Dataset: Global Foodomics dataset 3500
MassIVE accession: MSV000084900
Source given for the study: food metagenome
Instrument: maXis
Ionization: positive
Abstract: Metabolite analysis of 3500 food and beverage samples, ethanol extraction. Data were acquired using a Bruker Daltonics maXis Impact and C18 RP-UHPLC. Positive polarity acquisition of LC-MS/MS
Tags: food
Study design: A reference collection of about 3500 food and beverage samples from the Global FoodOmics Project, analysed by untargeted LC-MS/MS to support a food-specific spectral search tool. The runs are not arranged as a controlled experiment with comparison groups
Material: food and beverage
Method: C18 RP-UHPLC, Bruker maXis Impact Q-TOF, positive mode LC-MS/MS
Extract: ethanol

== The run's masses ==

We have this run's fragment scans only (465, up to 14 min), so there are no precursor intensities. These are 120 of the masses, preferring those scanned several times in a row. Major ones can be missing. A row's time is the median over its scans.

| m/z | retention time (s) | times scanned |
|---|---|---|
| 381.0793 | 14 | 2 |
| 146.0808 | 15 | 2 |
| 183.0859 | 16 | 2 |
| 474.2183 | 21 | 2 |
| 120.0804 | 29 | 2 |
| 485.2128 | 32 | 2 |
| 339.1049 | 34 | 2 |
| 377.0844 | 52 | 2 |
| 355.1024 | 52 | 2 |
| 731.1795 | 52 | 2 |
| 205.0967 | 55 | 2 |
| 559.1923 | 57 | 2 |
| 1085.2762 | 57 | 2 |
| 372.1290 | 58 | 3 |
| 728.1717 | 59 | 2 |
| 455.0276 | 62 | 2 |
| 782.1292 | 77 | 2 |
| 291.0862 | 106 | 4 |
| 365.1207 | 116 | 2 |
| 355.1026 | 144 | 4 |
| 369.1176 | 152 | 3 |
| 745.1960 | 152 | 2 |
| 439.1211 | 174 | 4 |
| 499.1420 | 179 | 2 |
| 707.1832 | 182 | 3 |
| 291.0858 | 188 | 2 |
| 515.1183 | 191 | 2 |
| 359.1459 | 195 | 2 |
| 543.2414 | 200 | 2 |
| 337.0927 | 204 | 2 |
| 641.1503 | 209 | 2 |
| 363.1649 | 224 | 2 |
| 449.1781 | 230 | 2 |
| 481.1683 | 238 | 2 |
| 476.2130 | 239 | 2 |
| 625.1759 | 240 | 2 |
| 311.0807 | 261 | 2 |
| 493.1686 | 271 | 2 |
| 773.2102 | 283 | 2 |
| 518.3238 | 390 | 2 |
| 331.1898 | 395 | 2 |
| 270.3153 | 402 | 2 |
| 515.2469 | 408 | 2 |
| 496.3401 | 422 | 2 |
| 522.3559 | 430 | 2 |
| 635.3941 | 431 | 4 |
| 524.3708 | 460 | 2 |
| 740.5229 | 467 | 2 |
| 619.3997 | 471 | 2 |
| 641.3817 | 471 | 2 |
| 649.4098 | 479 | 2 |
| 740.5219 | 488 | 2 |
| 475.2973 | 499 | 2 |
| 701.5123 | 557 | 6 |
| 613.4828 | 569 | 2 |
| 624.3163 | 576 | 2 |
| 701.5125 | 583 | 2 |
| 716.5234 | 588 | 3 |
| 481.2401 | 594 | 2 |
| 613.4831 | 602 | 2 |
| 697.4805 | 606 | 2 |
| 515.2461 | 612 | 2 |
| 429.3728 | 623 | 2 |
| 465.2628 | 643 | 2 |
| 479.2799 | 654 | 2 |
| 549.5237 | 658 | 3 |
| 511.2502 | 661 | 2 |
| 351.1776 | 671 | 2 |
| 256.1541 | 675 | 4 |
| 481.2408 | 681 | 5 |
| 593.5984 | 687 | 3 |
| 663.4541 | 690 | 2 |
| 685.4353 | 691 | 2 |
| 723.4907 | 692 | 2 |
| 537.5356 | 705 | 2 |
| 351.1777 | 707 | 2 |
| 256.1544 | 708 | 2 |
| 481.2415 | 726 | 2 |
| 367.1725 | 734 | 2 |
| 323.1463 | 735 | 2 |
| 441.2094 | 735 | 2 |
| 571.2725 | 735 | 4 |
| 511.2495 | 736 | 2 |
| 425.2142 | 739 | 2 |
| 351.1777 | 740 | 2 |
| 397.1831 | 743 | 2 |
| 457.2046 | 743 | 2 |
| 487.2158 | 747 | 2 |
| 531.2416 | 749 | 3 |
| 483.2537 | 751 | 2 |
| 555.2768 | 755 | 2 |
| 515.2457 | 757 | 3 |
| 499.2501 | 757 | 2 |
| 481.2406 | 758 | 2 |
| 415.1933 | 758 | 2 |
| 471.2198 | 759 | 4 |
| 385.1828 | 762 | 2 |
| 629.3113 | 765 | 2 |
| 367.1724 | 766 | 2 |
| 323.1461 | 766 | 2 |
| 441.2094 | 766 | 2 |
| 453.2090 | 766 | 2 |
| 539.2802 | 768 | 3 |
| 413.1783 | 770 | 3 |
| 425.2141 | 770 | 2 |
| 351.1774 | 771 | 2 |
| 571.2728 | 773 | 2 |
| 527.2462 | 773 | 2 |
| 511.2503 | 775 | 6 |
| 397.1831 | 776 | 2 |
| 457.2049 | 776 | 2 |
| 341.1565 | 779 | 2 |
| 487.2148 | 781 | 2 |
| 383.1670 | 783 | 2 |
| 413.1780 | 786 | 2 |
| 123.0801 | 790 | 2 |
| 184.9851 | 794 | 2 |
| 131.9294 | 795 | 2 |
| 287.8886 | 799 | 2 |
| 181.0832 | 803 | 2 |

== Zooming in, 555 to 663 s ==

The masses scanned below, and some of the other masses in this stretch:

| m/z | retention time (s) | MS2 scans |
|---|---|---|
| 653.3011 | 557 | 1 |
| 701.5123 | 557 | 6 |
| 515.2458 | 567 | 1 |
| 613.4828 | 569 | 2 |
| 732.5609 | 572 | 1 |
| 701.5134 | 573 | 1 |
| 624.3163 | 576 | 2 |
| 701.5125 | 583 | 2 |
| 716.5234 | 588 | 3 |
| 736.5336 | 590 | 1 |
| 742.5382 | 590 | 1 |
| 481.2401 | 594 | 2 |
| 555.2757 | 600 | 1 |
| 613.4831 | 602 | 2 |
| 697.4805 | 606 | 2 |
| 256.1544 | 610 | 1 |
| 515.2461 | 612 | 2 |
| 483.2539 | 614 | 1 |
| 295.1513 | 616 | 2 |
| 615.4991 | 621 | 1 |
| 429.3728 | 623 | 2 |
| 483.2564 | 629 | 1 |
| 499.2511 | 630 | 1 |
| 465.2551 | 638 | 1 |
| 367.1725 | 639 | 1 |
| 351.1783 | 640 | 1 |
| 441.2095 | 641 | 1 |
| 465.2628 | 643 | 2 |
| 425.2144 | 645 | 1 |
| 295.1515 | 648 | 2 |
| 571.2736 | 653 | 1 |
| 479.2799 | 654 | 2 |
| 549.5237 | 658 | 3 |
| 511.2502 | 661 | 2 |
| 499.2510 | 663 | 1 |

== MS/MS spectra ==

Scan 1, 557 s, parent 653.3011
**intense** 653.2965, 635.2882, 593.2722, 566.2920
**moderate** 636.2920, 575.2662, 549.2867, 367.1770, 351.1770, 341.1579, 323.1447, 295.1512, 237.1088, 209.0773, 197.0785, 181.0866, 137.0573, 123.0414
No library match. No confident formula. Neutral losses: H2O to 635.2882.

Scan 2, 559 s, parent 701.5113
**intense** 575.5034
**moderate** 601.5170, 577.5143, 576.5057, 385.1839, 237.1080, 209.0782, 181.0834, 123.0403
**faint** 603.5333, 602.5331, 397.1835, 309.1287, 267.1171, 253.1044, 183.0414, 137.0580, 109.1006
Likely 1-palmitoyl-2-linoleoyl-glycero-3-phosphoethanol, CCCCCC=CCC=CCCCCCCCC(=O)OC(COC(=O)CCCCCCCCCCCCCCC)COP(=O)(O)OCC or a close isomer (C39H73O8P, [M+H]+). A better scan would help confirm this.
Possible structures for C39H73O8P [M+H]+ (probability):
- 0.15 1-palmitoyl-2-linoleoyl-glycero-3-phosphoethanol, CCCCCC=CCC=CCCCCCCCC(=O)OC(COC(=O)CCCCCCCCCCCCCCC)COP(=O)(O)OCC
- 0.10 CCCCCC=CCC=CCCCCCCCC(=O)OCC(COP(=O)(O)OCC)OC(=O)CCCCCCCCCCCCCCC
- 0.03 CCCCCCC=CCC=CCCCCCCCC(=O)OC(COC(=O)CCCCCCCCCCCCCC)COP(=O)(O)OCC
- 0.03 CCCCCC=CCC=CCCCCCCCCCCCC(=O)OC(COC(=O)CCCCCCCCCCC)COP(=O)(O)OCC
- 0.03 CCCCCC=CCC=CCCCCCCCCCC(=O)OC(COC(=O)CCCCCCCCCCCCC)COP(=O)(O)OCC
- 0.66 not listed
Annotated peaks:
- 603.5333 = C39H71O4+
- 601.5170 = C39H69O4+
- 575.5034 = C37H67O4+
- 183.0414 = C5H12O5P+
- 109.1006 = C8H13+

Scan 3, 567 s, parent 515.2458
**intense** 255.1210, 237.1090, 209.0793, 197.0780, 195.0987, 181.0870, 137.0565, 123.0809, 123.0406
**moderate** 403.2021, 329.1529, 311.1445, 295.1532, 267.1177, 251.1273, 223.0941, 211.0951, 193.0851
Best ion formula, uncertain: C21H35N6O9+. The call may need more than this one scan.
Annotated peaks:
- 295.1532 = C16H23O5+
- 267.1177 = C9H19N2O7+
- 251.1273 = C14H19O4+
- 223.0941 = C8H11N6O2+
- 211.0951 = C11H15O4+
- 197.0780 = C6H9N6O2+
- 195.0987 = C7H11N6O+
- 193.0851 = C11H13O3+
- 123.0809 = C8H11O+

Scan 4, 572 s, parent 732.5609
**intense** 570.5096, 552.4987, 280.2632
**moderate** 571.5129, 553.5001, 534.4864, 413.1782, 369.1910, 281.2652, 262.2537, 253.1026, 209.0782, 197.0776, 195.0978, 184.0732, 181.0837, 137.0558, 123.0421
A weak lead: HexCer 34:1;O4, C40H77NO10, [M+H]+.
Annotated peaks:
- 570.5096 = C34H68NO5+
- 552.4987 = C34H66NO4+
- 534.4864 = C34H64NO3+
- 369.1910 = C19H29O7+
- 280.2632 = C18H34NO+
- 262.2537 = C18H32N+

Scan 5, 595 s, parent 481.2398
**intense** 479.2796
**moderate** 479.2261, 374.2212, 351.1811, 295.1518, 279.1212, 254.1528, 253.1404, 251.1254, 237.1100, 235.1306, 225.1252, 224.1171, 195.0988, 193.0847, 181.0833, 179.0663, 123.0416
Best ion formula, uncertain: C23H38NaO9+. A better scan would help confirm this.
Annotated peaks:
- 351.1811 = C19H27O6+
- 295.1518 = C14H24NaO5+
- 279.1212 = C15H19O5+
- 253.1404 = C12H22NaO4+
- 251.1254 = C12H20NaO4+
- 235.1306 = C12H20NaO3+
- 225.1252 = C14H18NaO+
- 195.0988 = C9H16NaO3+
- 193.0847 = C11H13O3+
- 181.0833 = C8H14NaO3+

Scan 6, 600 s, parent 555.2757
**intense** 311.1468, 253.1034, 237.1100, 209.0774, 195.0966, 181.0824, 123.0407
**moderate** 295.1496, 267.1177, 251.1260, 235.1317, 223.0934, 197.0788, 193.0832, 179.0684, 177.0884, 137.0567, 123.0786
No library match. No confident formula.

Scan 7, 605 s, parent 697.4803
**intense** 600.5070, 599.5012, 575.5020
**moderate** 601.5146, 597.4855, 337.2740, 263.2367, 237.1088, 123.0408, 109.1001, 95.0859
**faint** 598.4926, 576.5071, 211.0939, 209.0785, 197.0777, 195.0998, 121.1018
Ion C39H70O8P+, likely [M+H]+ of C39H69O8P; structure open.
Annotated peaks:
- 599.5012 = C39H67O4+
- 597.4855 = C39H65O4+
- 575.5020 = C37H67O4+
- 337.2740 = C21H37O3+
- 263.2367 = C18H31O+
- 121.1018 = C9H13+
- 109.1001 = C8H13+
- 95.0859 = C7H11+

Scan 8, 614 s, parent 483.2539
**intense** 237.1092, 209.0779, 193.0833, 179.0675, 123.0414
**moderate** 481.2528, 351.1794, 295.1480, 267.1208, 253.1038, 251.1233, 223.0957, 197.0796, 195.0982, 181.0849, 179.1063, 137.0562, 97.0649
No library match. No confident formula. Fragments with one fitting formula: 97.0649 C6H9O+.

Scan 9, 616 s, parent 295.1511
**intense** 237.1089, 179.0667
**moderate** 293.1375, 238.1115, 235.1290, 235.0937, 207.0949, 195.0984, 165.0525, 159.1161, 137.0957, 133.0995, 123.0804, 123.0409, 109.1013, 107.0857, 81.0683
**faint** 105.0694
[M+H]+ of C12H18N6O3; best candidate, uncertain: Puromycin aminonucleoside, CN(C)c1ncnc2c1ncn2C1OC(CO)C(N)C1O. The call may need more than this one scan.
Possible structures for C12H18N6O3 [M+H]+ (probability):
- 0.51 Puromycin aminonucleoside, CN(C)c1ncnc2c1ncn2C1OC(CO)C(N)C1O
- 0.03 CN(C)c1ncnc2c1ncn2C1OC(CO)C(O)C1N
- 0.46 not listed
Annotated peaks:
- 235.1290 = C10H15N6O+
- 235.0937 = C9H11N6O2+
- 195.0984 = C7H11N6O+
- 179.0667 = C6H7N6O+
- 123.0804 = C8H11O+
- 109.1013 = C8H13+
- 107.0857 = C8H11+
- 105.0694 = C8H9+

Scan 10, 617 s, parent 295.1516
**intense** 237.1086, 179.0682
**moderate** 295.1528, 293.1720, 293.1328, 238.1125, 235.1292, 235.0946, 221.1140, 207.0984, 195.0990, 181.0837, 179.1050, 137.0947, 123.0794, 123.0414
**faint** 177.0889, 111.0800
Best ion formula, uncertain: C12H19N6O3+. The call may need more than this one scan.
Possible structures for C12H18N6O3 [M+H]+ (probability):
- 0.52 Puromycin aminonucleoside, CN(C)c1ncnc2c1ncn2C1OC(CO)C(N)C1O
- 0.03 CN(C)c1ncnc2c1ncn2C1OC(CO)C(O)C1N
- 0.45 not listed
Annotated peaks:
- 295.1528 = C12H19N6O3+ (precursor)
- 235.1292 = C10H15N6O+
- 235.0946 = C11H13N3O3+•
- 221.1140 = C9H13N6O+
- 207.0984 = C8H11N6O+
- 195.0990 = C7H11N6O+
- 181.0837 = C6H9N6O+
- 179.1050 = C9H13N3O+•
- 137.0947 = C7H11N3+•
- 123.0794 = C8H11O+
- 111.0800 = C7H11O+

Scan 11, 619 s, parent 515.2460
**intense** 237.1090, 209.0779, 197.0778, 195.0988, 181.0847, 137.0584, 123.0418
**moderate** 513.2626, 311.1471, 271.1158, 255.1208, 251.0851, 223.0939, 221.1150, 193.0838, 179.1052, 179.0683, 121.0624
Best ion formula, uncertain: C23H40NaO11+. A better scan would help confirm this.
Annotated peaks:
- 255.1208 = C11H20NaO5+
- 251.0851 = C20H11+
- 223.0939 = C10H16NaO4+
- 221.1150 = C11H18NaO3+
- 197.0778 = C8H14NaO4+
- 195.0988 = C9H16NaO3+
- 193.0838 = C9H14NaO3+
- 181.0847 = C10H13O3+
- 179.0683 = C8H12NaO3+
- 121.0624 = C6H10NaO+

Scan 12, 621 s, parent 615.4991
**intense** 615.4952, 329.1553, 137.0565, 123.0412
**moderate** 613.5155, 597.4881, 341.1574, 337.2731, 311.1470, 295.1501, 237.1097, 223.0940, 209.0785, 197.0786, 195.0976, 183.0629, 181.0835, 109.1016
Best ion formula, uncertain: C39H67O5+. A better scan would help confirm this. Much of the strong signal is not assigned to this ion.

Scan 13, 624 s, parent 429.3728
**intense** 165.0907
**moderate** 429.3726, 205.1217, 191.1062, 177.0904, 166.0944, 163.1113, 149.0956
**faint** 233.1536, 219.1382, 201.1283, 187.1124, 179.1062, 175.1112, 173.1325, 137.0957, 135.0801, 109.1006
Ion C29H49O2+, likely [M+H]+ of C29H48O2; structure open.
Annotated peaks:
- 429.3726 = C29H49O2+ (precursor)
- 219.1382 = C14H19O2+
- 205.1217 = C13H17O2+
- 191.1062 = C12H15O2+
- 177.0904 = C11H13O2+
- 175.1112 = C12H15O+
- 165.0907 = C10H13O2+
- 163.1113 = C11H15O+
- 149.0956 = C10H13O+
- 137.0957 = C9H13O+
- 135.0801 = C9H11O+

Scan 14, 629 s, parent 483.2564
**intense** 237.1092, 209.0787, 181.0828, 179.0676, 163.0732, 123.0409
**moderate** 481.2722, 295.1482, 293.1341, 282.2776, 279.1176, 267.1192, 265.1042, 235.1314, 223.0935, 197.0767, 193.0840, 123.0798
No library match. No confident formula.

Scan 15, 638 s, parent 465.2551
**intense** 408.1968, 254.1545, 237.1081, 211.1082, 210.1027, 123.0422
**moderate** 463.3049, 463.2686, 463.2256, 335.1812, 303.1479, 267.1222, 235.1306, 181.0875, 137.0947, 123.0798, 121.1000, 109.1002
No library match. No confident formula. Fragments with one fitting formula: 109.1002 C8H13+.

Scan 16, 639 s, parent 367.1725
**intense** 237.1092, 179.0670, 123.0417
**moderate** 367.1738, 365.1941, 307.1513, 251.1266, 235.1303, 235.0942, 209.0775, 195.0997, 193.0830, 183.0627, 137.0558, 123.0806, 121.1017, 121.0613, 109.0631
Best ion formula, uncertain: C17H28NaO7+. The call may need more than this one scan.
Annotated peaks:
- 367.1738 = C17H28NaO7+ (precursor)
- 307.1513 = C15H24NaO5+
- 251.1266 = C14H19O4+
- 235.1303 = C12H20NaO3+
- 235.0942 = C11H16NaO4+
- 195.0997 = C9H16NaO3+
- 193.0830 = C9H14NaO3+
- 183.0627 = C7H12NaO4+
- 179.0670 = C8H12NaO3+
- 123.0806 = C8H11O+
- 121.1017 = C9H13+
- 121.0613 = C6H10NaO+
- 109.0631 = C5H10NaO+

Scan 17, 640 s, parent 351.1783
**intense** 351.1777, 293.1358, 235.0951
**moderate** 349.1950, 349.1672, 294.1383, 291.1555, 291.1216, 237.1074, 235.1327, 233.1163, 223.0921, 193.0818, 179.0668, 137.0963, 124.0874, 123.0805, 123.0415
Ion C17H28NaO6+, likely [M+Na]+ of C17H28O6; structure open.
Annotated peaks:
- 351.1777 = C17H28NaO6+ (precursor)
- 293.1358 = C14H22NaO5+
- 291.1555 = C15H24NaO4+
- 235.1327 = C14H19O3+
- 233.1163 = C14H17O3+
- 179.0668 = C8H12NaO3+
- 137.0963 = C9H13O+
- 123.0805 = C8H11O+

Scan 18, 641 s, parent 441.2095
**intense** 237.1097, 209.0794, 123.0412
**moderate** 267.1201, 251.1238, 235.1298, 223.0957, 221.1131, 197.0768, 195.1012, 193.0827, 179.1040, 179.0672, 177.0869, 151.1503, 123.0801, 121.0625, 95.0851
Ion C20H34NaO9+, likely [M+Na]+ of C20H34O9; structure open. A better scan would help confirm this.
Annotated peaks:
- 267.1201 = C12H20NaO5+
- 251.1238 = C12H20NaO4+
- 235.1298 = C12H20NaO3+
- 223.0957 = C12H15O4+
- 195.1012 = C11H15O3+
- 193.0827 = C9H14NaO3+
- 179.1040 = C9H16NaO2+
- 179.0672 = C8H12NaO3+
- 123.0801 = C8H11O+
- 121.0625 = C6H10NaO+
- 95.0851 = C7H11+

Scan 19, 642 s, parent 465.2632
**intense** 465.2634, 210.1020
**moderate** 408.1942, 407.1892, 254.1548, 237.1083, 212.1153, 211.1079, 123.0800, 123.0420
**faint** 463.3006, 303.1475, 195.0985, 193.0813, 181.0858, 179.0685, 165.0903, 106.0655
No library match. No confident formula. Fragments with one fitting formula: 106.0655 C7H8N+.

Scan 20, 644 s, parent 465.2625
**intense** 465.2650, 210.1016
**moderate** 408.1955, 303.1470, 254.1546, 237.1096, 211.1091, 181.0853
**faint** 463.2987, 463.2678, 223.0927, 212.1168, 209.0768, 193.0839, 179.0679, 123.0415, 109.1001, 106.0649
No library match. No confident formula. Fragments with one fitting formula: 106.0649 C7H8N+.

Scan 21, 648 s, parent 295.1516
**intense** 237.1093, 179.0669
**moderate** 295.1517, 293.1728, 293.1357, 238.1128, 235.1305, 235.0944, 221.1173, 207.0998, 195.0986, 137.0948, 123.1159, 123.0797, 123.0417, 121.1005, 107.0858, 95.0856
Best ion formula, uncertain: C14H24NaO5+. The call may need more than this one scan.
Possible structures for C14H24O5 [M+Na]+ (probability):
- 0.17 CC(=O)OC1CC(C(C)(C)O)C(OC(C)=O)CC1C
- 0.03 CC(=O)OCC(C)C1OCC(OC(C)=O)C(C)C1C
- 0.03 CCC1(C(C)C)OC(OC(C)=O)C(OC(C)=O)C1C
- 0.77 not listed
Annotated peaks:
- 295.1517 = C14H24NaO5+ (precursor)
- 235.1305 = C12H20NaO3+
- 235.0944 = C11H16NaO4+
- 221.1173 = C13H17O3+
- 195.0986 = C9H16NaO3+
- 179.0669 = C8H12NaO3+
- 123.1159 = C9H15+
- 123.0797 = C8H11O+
- 121.1005 = C9H13+
- 107.0858 = C8H11+
- 95.0856 = C7H11+

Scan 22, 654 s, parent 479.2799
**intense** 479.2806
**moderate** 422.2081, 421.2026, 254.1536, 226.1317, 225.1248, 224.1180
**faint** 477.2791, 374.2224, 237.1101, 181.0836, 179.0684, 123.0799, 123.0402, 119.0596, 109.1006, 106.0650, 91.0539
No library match. No confident formula. Fragments with one fitting formula: 119.0596 C7H7N2+, 109.1006 C8H13+, 106.0650 C7H8N+, 91.0539 C7H7+.

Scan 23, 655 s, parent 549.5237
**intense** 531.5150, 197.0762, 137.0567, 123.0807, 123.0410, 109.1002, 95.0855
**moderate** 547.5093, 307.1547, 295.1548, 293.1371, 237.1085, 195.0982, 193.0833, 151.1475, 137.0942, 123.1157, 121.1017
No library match. No confident formula. Fragments with one fitting formula: 151.1475 C11H19+, 123.0807 C8H11O+, 121.1017 C9H13+, 109.1002 C8H13+, 95.0855 C7H11+.

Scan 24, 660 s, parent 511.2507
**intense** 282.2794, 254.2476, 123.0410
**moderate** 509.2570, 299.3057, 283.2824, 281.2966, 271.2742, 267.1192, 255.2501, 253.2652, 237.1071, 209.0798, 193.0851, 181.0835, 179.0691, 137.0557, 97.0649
Best ion formula, uncertain: C22H35N6O8+. The call may need more than this one scan.
Possible structures for C22H34N6O8 [M+H]+ (probability):
- 0.45 CC(NC(=O)C1CCCN1C(=O)CNC(=O)C1CC(O)CN1C(=O)C1CCCN1C(=O)CN)C(=O)O
- 0.55 not listed
Annotated peaks:
- 254.2476 = C16H32NO+
- 193.0851 = C11H13O3+
- 181.0835 = C6H9N6O+
- 179.0691 = C10H11O3+
- 97.0649 = C6H9O+

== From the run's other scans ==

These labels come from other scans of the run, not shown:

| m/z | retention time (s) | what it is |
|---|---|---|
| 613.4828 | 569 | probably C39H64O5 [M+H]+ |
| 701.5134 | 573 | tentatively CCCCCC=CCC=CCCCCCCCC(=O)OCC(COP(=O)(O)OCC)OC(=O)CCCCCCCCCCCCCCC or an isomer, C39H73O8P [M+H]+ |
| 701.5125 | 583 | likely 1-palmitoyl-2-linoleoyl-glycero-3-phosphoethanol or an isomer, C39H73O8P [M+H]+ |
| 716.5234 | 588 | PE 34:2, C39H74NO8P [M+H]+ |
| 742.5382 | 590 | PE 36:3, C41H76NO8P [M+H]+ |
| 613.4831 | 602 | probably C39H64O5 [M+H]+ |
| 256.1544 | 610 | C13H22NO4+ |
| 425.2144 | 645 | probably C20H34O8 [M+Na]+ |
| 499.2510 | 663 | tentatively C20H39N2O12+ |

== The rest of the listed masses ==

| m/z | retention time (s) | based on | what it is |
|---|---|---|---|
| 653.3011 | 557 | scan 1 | unlabelled |
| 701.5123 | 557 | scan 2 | likely 1-palmitoyl-2-linoleoyl-glycero-3-phosphoethanol or an isomer, C39H73O8P [M+H]+ |
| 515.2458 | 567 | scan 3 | tentatively C21H35N6O9+ |
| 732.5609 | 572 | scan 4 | tentatively HexCer 34:1;O4, C40H77NO10 [M+H]+ |
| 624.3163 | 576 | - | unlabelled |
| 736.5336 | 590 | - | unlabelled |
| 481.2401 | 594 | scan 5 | tentatively C23H38NaO9+ |
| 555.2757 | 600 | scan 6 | unlabelled |
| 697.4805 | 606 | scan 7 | probably C39H69O8P [M+H]+ |
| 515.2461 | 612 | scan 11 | tentatively C23H40NaO11+ |
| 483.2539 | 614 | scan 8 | unlabelled |
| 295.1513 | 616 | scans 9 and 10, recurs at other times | tentatively Puromycin aminonucleoside, C12H18N6O3 [M+H]+ (perhaps background, or a peak's tail) |
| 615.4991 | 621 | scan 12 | tentatively C39H67O5+ (the spectrum may be mixed) |
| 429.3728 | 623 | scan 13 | probably C29H48O2 [M+H]+ |
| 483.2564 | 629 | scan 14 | unlabelled |
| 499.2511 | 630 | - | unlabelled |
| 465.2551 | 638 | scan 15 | unlabelled |
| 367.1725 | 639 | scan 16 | tentatively C17H28NaO7+ |
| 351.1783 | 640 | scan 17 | probably C17H28O6 [M+Na]+ |
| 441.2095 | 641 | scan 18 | probably C20H34O9 [M+Na]+ |
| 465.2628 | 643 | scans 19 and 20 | unlabelled |
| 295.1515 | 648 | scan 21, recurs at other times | tentatively C14H24NaO5+ (perhaps background, or a peak's tail) |
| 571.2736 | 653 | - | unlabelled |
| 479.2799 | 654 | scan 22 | unlabelled |
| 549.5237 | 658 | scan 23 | unlabelled |
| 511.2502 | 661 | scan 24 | tentatively C22H35N6O8+ |